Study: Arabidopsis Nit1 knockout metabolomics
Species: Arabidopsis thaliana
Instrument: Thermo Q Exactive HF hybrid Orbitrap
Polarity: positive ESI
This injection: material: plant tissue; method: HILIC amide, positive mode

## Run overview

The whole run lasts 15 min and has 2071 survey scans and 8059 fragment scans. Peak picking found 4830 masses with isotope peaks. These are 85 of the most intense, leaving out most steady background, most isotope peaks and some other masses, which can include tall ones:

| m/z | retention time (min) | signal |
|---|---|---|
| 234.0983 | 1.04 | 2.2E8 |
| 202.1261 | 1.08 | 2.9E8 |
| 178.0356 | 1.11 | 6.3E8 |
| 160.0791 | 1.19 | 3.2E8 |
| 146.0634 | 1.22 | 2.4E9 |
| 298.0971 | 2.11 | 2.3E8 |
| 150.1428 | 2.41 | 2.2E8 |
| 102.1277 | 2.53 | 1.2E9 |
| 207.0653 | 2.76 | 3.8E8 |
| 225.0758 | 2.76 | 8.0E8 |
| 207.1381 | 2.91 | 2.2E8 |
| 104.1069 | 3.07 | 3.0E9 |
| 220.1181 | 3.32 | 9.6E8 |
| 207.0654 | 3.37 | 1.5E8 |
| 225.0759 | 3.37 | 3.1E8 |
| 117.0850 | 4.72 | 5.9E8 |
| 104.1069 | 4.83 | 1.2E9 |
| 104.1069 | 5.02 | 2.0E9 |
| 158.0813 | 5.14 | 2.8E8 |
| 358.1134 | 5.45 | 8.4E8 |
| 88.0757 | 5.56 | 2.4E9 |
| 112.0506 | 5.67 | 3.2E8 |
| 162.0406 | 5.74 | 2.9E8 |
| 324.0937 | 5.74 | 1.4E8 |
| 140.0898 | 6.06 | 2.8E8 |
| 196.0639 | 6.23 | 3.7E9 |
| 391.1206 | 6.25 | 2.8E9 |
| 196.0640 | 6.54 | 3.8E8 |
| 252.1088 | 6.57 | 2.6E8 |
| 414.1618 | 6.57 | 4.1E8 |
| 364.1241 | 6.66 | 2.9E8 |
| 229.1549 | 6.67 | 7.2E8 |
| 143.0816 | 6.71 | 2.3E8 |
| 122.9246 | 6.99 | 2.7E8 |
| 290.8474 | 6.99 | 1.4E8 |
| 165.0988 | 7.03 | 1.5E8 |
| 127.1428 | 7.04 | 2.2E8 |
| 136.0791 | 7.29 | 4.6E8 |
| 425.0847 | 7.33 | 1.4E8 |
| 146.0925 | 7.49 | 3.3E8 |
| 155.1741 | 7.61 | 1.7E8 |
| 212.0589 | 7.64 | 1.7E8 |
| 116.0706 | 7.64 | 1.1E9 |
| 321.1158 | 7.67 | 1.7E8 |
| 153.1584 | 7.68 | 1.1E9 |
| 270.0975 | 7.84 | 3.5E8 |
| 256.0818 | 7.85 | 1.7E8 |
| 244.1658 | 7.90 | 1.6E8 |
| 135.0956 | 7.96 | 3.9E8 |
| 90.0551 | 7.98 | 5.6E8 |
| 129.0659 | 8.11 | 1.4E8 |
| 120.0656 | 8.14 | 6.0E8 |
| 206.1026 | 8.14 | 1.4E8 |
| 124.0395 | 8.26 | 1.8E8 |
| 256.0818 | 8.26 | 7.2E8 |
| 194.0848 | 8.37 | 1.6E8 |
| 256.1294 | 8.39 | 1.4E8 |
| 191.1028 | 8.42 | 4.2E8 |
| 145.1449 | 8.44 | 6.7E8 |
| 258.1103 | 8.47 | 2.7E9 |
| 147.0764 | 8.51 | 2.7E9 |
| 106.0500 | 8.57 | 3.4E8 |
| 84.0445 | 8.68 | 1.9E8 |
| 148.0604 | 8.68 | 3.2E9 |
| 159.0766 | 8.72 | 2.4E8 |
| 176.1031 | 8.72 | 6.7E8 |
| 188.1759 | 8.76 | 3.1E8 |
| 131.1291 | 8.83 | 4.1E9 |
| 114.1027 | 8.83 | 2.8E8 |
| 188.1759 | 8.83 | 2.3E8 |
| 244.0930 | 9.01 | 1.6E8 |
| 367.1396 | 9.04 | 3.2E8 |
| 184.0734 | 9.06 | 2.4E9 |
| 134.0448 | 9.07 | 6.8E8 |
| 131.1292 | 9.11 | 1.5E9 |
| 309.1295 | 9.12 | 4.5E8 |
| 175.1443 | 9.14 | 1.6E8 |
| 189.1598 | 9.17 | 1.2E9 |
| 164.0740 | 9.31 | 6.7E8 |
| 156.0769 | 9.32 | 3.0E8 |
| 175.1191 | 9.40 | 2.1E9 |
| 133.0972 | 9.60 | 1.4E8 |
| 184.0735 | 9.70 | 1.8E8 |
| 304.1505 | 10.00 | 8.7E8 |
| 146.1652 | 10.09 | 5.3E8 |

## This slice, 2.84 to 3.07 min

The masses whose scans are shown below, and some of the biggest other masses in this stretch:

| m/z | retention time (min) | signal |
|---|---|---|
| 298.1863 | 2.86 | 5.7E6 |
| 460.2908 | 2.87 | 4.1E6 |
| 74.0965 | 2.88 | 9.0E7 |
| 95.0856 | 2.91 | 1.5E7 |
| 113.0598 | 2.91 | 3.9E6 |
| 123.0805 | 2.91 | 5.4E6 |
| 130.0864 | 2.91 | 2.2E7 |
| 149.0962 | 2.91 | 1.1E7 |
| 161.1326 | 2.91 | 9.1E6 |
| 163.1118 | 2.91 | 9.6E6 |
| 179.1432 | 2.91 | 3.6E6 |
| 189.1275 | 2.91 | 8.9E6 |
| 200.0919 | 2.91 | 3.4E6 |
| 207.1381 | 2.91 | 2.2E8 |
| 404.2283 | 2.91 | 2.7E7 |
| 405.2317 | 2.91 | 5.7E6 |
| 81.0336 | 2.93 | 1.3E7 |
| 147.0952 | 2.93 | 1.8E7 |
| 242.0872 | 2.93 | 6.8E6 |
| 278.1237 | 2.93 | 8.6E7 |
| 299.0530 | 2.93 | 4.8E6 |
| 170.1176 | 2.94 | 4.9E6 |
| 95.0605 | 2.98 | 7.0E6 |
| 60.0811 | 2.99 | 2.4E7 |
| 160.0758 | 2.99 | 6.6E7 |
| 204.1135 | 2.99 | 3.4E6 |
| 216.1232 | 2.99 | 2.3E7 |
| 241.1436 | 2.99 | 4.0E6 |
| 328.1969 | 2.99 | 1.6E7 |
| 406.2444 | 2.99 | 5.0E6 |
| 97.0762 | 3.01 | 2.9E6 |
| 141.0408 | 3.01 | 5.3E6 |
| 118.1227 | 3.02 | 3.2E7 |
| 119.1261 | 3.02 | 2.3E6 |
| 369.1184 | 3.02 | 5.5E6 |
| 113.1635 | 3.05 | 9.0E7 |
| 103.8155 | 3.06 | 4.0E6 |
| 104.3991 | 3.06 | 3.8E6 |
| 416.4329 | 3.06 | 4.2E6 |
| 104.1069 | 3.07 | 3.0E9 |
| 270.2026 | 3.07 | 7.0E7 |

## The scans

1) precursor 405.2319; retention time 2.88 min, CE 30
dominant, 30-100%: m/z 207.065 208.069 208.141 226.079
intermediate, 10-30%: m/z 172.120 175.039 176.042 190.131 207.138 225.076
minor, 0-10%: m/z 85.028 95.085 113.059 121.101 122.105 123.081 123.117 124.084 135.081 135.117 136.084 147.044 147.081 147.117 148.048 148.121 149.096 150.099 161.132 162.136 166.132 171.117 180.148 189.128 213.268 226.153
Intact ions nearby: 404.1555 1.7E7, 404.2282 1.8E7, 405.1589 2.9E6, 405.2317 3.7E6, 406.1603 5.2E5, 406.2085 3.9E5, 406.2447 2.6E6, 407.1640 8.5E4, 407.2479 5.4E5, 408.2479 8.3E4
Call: The ion is C19H34NO8+. What was isolated is the M+1 isotope of that ion.

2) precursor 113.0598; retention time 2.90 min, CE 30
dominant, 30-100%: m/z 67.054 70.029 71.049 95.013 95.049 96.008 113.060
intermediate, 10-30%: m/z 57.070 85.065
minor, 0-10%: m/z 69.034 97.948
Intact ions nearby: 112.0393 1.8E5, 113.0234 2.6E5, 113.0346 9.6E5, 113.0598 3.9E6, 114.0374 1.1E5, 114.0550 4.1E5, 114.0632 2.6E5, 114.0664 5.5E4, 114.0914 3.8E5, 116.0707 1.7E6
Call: Likely formula C6H8O2 ([M+H]+, ion C6H9O2+).

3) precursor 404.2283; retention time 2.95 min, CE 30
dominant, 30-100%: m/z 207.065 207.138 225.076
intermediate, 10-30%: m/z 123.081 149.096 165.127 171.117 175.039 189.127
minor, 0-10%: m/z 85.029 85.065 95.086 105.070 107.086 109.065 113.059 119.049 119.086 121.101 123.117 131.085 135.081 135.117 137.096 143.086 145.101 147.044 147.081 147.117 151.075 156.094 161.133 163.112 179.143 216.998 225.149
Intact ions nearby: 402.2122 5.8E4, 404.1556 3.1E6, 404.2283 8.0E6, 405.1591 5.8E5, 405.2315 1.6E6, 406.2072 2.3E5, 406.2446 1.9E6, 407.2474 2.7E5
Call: Likely formula C19H30O8 ([M+NH4]+, ion C19H34NO8+).
Peak assignments: 225.149: C13H21O3+; 207.138: C13H19O2+; 207.065: C11H11O4+; 189.127: C13H17O+; 179.143: C12H19O+; 175.039: C10H7O3+; 171.117: C13H15+; 165.127: C11H17O+; 161.133: C12H17+; 149.096: C10H13O+; 147.117: C11H15+; 147.081: C10H11O+; 135.117: C10H15+; 135.081: C9H11O+; 123.117: C9H15+; 123.081: C8H11O+; 121.101: C9H13+; 95.086: C7H11+; 85.029: C4H5O2+

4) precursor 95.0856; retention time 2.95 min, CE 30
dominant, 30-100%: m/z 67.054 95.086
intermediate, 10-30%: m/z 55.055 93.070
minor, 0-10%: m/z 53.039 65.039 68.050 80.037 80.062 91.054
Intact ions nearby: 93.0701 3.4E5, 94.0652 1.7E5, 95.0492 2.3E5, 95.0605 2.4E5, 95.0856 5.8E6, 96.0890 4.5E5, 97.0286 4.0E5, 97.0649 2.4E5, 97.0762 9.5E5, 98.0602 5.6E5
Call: The ion is C7H11+.
Peak assignments: 95.086: C7H11+ (precursor); 67.054: C5H7+; 65.039: C5H5+; 55.055: C4H7+

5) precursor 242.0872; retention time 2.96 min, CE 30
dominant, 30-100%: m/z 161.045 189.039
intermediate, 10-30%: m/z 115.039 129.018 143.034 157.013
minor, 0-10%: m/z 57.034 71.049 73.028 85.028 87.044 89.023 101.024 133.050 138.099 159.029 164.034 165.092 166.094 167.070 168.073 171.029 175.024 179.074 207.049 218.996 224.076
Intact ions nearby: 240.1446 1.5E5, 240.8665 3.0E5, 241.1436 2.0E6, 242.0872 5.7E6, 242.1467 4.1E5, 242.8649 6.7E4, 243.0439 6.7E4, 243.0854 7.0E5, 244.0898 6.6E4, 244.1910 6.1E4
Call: Likely formula C7H12O8 ([M+NH4]+, ion C7H16NO8+).
Peak assignments: 207.049: C7H11O7+; 189.039: C7H9O6+; 171.029: C7H7O5+; 161.045: C6H9O5+; 157.013: C6H5O5+; 143.034: C6H7O4+; 133.050: C5H9O4+; 129.018: C5H5O4+; 115.039: C5H7O3+; 101.024: C4H5O3+; 89.023: C3H5O3+; 57.034: C3H5O+
Ranked candidates for C7H12O8 [M+NH4]+: 2,3,5-trihydroxy-4-methoxyhexanedioic acid, COC(C(O)C(=O)O)C(O)C(O)C(=O)O: 0.07; 3,4,5,6-tetrahydroxy-4-methoxyoxane-2-carboxylic acid, COC1(O)C(O)C(O)OC(C(=O)O)C1O: 0.04; 3,4,5,6-tetrahydroxy-3-methoxyoxane-2-carboxylic acid, COC1(O)C(C(=O)O)OC(O)C(O)C1O: 0.04; 2,3,4-trihydroxy-5-methoxyhexanedioic acid, COC(C(=O)O)C(O)C(O)C(O)C(=O)O (in silico): 0.03; none of these: 0.82

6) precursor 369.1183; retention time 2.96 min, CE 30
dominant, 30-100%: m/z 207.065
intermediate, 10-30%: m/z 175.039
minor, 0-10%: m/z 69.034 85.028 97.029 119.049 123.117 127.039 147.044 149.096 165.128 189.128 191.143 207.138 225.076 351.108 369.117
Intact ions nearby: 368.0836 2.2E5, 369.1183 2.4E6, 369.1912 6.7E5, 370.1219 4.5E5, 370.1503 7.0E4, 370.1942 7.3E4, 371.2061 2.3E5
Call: The ion is C17H21O9+. Likely class: Cinnamic acids and derivatives.
Peak assignments: 369.117: C17H21O9+ (precursor); 207.138: C13H19O2+; 207.065: C11H11O4+; 175.039: C10H7O3+; 147.044: C9H7O2+; 127.039: C6H7O3+; 69.034: C4H5O+

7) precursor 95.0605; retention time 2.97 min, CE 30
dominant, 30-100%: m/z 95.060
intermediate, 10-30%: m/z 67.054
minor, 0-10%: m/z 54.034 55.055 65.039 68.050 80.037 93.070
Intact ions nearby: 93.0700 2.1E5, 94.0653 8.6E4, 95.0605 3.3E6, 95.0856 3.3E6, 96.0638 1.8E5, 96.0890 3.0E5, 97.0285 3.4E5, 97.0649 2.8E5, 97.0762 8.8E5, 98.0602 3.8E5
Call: Likely formula C5H6N2 ([M+H]+, ion C5H7N2+). The spectrum may be mixed.

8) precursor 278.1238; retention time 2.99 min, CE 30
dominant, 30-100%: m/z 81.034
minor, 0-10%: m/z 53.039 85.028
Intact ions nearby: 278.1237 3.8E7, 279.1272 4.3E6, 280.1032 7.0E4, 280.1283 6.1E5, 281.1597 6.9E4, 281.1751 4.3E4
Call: Likely formula C11H16O7 ([M+NH4]+, ion C11H20NO7+). Likely class: Organooxygen compounds.
Peak assignments: 81.034: C5H5O+
Ranked candidates for C11H16O7 [M+NH4]+: 2-(furan-2-ylmethoxy)-6-(hydroxymethyl)oxane-3,4,5-triol, OCC1OC(OCc2ccco2)C(O)C(O)C1O (in silico): 0.19; beta-Furfuryl-beta-glucoside, OCC1OC(OCc2ccoc2)C(O)C(O)C1O: 0.06; none of these: 0.75

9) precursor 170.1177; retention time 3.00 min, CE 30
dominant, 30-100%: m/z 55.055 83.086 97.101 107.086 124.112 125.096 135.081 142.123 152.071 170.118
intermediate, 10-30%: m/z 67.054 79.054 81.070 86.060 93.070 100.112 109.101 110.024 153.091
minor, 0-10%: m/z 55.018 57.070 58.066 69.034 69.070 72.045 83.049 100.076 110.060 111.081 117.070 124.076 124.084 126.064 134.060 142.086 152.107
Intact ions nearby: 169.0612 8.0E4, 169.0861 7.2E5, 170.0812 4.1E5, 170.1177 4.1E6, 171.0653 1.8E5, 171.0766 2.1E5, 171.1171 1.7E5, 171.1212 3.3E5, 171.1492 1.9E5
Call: The ion is C9H16NO2+.
Peak assignments: 170.118: C9H16NO2+ (precursor); 153.091: C9H13O2+; 152.107: C9H14NO+; 142.123: C8H16NO+; 135.081: C9H11O+; 125.096: C8H13O+; 124.112: C8H14N+; 124.076: C7H10NO+; 111.081: C7H11O+; 109.101: C8H13+; 107.086: C8H11+; 100.112: C6H14N+; 100.076: C5H10NO+; 97.101: C7H13+; 93.070: C7H9+; 86.060: C4H8NO+; 83.086: C6H11+; 83.049: C5H7O+; 81.070: C6H9+; 79.054: C6H7+; 69.070: C5H9+; 69.034: C4H5O+; 67.054: C5H7+; 58.066: C3H8N+; 57.070: C4H9+; 55.055: C4H7+; 55.018: C3H3O+

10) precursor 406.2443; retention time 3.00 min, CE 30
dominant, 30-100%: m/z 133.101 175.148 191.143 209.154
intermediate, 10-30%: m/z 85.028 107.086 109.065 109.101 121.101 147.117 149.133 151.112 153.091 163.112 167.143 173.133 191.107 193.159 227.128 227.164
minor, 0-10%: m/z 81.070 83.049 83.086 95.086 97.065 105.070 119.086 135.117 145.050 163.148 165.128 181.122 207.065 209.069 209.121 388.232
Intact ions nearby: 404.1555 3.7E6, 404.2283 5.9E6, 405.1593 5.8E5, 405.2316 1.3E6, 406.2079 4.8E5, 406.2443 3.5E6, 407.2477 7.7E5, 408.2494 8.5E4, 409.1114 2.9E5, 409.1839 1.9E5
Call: Likely formula C19H32O8 ([M+NH4]+, ion C19H36NO8+). Likely class: Prenol lipids.
Peak assignments: 227.164: C13H23O3+; 227.128: C12H19O4+; 209.154: C13H21O2+; 207.065: C11H11O4+; 193.159: C13H21O+; 191.143: C13H19O+; 191.107: C12H15O2+; 181.122: C11H17O2+; 175.148: C13H19+; 173.133: C13H17+; 167.143: C11H19O+; 165.128: C11H17O+; 163.148: C12H19+; 163.112: C11H15O+; 153.091: C9H13O2+; 151.112: C10H15O+; 149.133: C11H17+; 147.117: C11H15+; 145.050: C6H9O4+; 135.117: C10H15+; 133.101: C10H13+; 121.101: C9H13+; 119.086: C9H11+; 109.101: C8H13+; 109.065: C7H9O+; 107.086: C8H11+; 105.070: C8H9+; 97.065: C6H9O+; 95.086: C7H11+; 85.028: C4H5O2+; 83.086: C6H11+; 83.049: C5H7O+; 81.070: C6H9+

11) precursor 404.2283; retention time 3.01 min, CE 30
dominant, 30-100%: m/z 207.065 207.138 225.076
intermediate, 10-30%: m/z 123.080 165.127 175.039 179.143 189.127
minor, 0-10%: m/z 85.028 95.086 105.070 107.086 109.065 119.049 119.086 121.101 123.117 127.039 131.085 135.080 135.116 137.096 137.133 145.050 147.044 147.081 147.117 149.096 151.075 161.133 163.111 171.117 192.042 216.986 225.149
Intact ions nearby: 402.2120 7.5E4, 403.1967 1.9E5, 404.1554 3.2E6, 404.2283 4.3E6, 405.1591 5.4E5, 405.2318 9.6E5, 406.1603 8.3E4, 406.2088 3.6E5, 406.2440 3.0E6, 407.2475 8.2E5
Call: Likely formula C19H30O8 ([M+NH4]+, ion C19H34NO8+).
Peak assignments: 225.149: C13H21O3+; 207.138: C13H19O2+; 207.065: C11H11O4+; 189.127: C13H17O+; 179.143: C12H19O+; 175.039: C10H7O3+; 171.117: C13H15+; 165.127: C11H17O+; 161.133: C12H17+; 149.096: C10H13O+; 147.117: C11H15+; 137.096: C9H13O+; 123.117: C9H15+; 123.080: C8H11O+; 121.101: C9H13+; 85.028: C4H5O2+

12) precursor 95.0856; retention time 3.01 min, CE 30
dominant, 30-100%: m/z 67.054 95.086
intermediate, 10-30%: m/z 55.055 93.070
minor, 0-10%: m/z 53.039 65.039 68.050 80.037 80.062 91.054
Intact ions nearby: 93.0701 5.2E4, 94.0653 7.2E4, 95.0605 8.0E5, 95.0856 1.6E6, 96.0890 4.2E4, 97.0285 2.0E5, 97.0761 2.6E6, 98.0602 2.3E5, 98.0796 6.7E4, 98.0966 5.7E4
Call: The ion is C7H11+. Possibly formed in the source.
Peak assignments: 95.086: C7H11+ (precursor); 67.054: C5H7+; 65.039: C5H5+; 55.055: C4H7+

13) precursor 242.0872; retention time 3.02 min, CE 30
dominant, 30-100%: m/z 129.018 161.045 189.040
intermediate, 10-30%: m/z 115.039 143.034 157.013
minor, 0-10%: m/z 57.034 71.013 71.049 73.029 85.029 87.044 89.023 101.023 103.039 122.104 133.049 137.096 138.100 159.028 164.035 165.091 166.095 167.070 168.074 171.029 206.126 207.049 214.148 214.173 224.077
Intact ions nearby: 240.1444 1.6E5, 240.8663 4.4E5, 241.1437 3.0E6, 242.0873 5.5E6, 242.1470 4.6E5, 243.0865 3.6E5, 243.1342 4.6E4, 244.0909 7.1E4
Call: Likely formula C7H12O8 ([M+NH4]+, ion C7H16NO8+).
Peak assignments: 189.040: C7H9O6+; 171.029: C7H7O5+; 161.045: C6H9O5+; 157.013: C6H5O5+; 143.034: C6H7O4+; 133.049: C5H9O4+; 129.018: C5H5O4+; 115.039: C5H7O3+; 101.023: C4H5O3+; 89.023: C3H5O3+; 57.034: C3H5O+
Ranked candidates for C7H12O8 [M+NH4]+: 2,3,5-trihydroxy-4-methoxyhexanedioic acid, COC(C(O)C(=O)O)C(O)C(O)C(=O)O: 0.07; 3,4,5,6-tetrahydroxy-4-methoxyoxane-2-carboxylic acid, COC1(O)C(O)C(O)OC(C(=O)O)C1O: 0.04; 3,4,5,6-tetrahydroxy-3-methoxyoxane-2-carboxylic acid, COC1(O)C(C(=O)O)OC(O)C(O)C1O: 0.04; 2,3,4-trihydroxy-5-methoxyhexanedioic acid, COC(C(=O)O)C(O)C(O)C(O)C(=O)O (in silico): 0.03; none of these: 0.82

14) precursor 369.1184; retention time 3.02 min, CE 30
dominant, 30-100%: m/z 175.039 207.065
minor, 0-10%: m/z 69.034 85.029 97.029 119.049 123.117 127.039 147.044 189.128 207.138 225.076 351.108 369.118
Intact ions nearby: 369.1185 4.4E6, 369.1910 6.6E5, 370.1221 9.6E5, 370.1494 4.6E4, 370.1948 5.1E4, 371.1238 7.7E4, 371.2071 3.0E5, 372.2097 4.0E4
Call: The ion is C17H21O9+. Likely class: Cinnamic acids and derivatives.
Peak assignments: 369.118: C17H21O9+ (precursor); 207.065: C11H11O4+; 175.039: C10H7O3+; 147.044: C9H7O2+; 127.039: C6H7O3+; 69.034: C4H5O+

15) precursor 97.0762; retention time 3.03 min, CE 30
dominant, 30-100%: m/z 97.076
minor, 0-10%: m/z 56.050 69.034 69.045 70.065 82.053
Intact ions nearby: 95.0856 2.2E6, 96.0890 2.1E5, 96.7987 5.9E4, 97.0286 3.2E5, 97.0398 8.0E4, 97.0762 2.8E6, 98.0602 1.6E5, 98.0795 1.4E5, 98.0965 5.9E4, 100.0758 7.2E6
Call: The ion is C5H9N2+. Likely class: Azoles.
Peak assignments: 97.076: C5H9N2+ (precursor); 70.065: C4H8N+; 69.045: C3H5N2+; 56.050: C3H6N+

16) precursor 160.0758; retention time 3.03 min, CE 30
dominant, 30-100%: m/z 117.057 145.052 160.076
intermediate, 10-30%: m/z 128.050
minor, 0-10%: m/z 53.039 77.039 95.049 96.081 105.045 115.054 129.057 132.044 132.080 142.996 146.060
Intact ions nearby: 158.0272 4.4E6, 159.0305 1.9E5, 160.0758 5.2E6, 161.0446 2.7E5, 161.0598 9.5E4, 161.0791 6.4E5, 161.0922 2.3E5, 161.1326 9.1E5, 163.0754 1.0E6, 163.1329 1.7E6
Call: The ion is C10H10NO+. Possibly formed in the source.
Peak assignments: 160.076: C10H10NO+ (precursor); 146.060: C9H8NO+; 145.052: C9H7NO+•; 128.050: C9H6N+; 117.057: C8H7N+•; 95.049: C6H7O+

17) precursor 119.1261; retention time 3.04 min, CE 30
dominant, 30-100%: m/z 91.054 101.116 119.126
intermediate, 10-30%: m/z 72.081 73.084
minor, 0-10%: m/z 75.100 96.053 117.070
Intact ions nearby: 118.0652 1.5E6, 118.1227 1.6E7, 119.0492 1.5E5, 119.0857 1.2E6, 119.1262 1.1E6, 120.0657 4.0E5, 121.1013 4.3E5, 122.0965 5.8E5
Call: Mass differences fit H2O to 101.116. The spectrum may be mixed.

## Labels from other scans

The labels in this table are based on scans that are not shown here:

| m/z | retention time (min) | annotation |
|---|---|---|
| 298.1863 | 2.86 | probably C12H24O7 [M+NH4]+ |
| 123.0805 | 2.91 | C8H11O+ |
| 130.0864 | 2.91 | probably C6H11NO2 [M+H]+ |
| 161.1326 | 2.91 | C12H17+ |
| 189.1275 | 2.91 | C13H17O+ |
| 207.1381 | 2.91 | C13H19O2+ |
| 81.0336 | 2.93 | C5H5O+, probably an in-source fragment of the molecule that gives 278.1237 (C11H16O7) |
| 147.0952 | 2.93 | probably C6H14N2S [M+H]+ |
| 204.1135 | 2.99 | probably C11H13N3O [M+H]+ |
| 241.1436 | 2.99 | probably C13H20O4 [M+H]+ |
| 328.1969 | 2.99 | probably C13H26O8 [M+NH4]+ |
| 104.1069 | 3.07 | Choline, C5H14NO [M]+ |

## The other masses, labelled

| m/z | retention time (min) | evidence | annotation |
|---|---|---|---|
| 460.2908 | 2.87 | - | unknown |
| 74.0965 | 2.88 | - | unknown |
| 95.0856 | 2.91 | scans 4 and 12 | C7H11+ |
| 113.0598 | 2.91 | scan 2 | probably C6H8O2 [M+H]+ |
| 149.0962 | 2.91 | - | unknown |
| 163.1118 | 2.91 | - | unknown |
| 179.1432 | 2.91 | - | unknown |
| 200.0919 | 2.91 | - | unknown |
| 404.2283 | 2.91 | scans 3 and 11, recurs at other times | probably C19H30O8 [M+NH4]+ (perhaps background, or a peak's tail) |
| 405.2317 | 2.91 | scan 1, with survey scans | probably an isotope peak of 404.2283 |
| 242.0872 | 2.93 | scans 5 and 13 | probably C7H12O8 [M+NH4]+ |
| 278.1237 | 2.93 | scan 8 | probably C11H16O7 [M+NH4]+ |
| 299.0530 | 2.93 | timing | probably [M+K]+ of the molecule that gives 278.1237 (C11H16O7) |
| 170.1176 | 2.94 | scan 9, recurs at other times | C9H16NO2+ (perhaps background, or a peak's tail) |
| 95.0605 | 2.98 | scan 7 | probably C5H6N2 [M+H]+ (the spectrum may be mixed) |
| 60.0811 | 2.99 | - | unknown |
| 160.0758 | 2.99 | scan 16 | C10H10NO+ |
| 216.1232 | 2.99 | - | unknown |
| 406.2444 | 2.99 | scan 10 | probably C19H32O8 [M+NH4]+ |
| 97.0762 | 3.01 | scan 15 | C5H9N2+ |
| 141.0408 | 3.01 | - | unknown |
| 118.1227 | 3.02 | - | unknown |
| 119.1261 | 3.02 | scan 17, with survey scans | probably an isotope peak of 118.1227 |
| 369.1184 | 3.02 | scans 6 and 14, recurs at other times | C17H21O9+ (perhaps background, or a peak's tail) |
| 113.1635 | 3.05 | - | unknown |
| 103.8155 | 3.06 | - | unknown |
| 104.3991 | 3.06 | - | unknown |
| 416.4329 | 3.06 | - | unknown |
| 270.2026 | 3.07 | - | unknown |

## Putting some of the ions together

- At 2.93 min, 3 masses probably come from one molecule, C11H16O7: 278.1237 [M+NH4]+, 299.0530 [M+K]+ and 81.0336 fragment.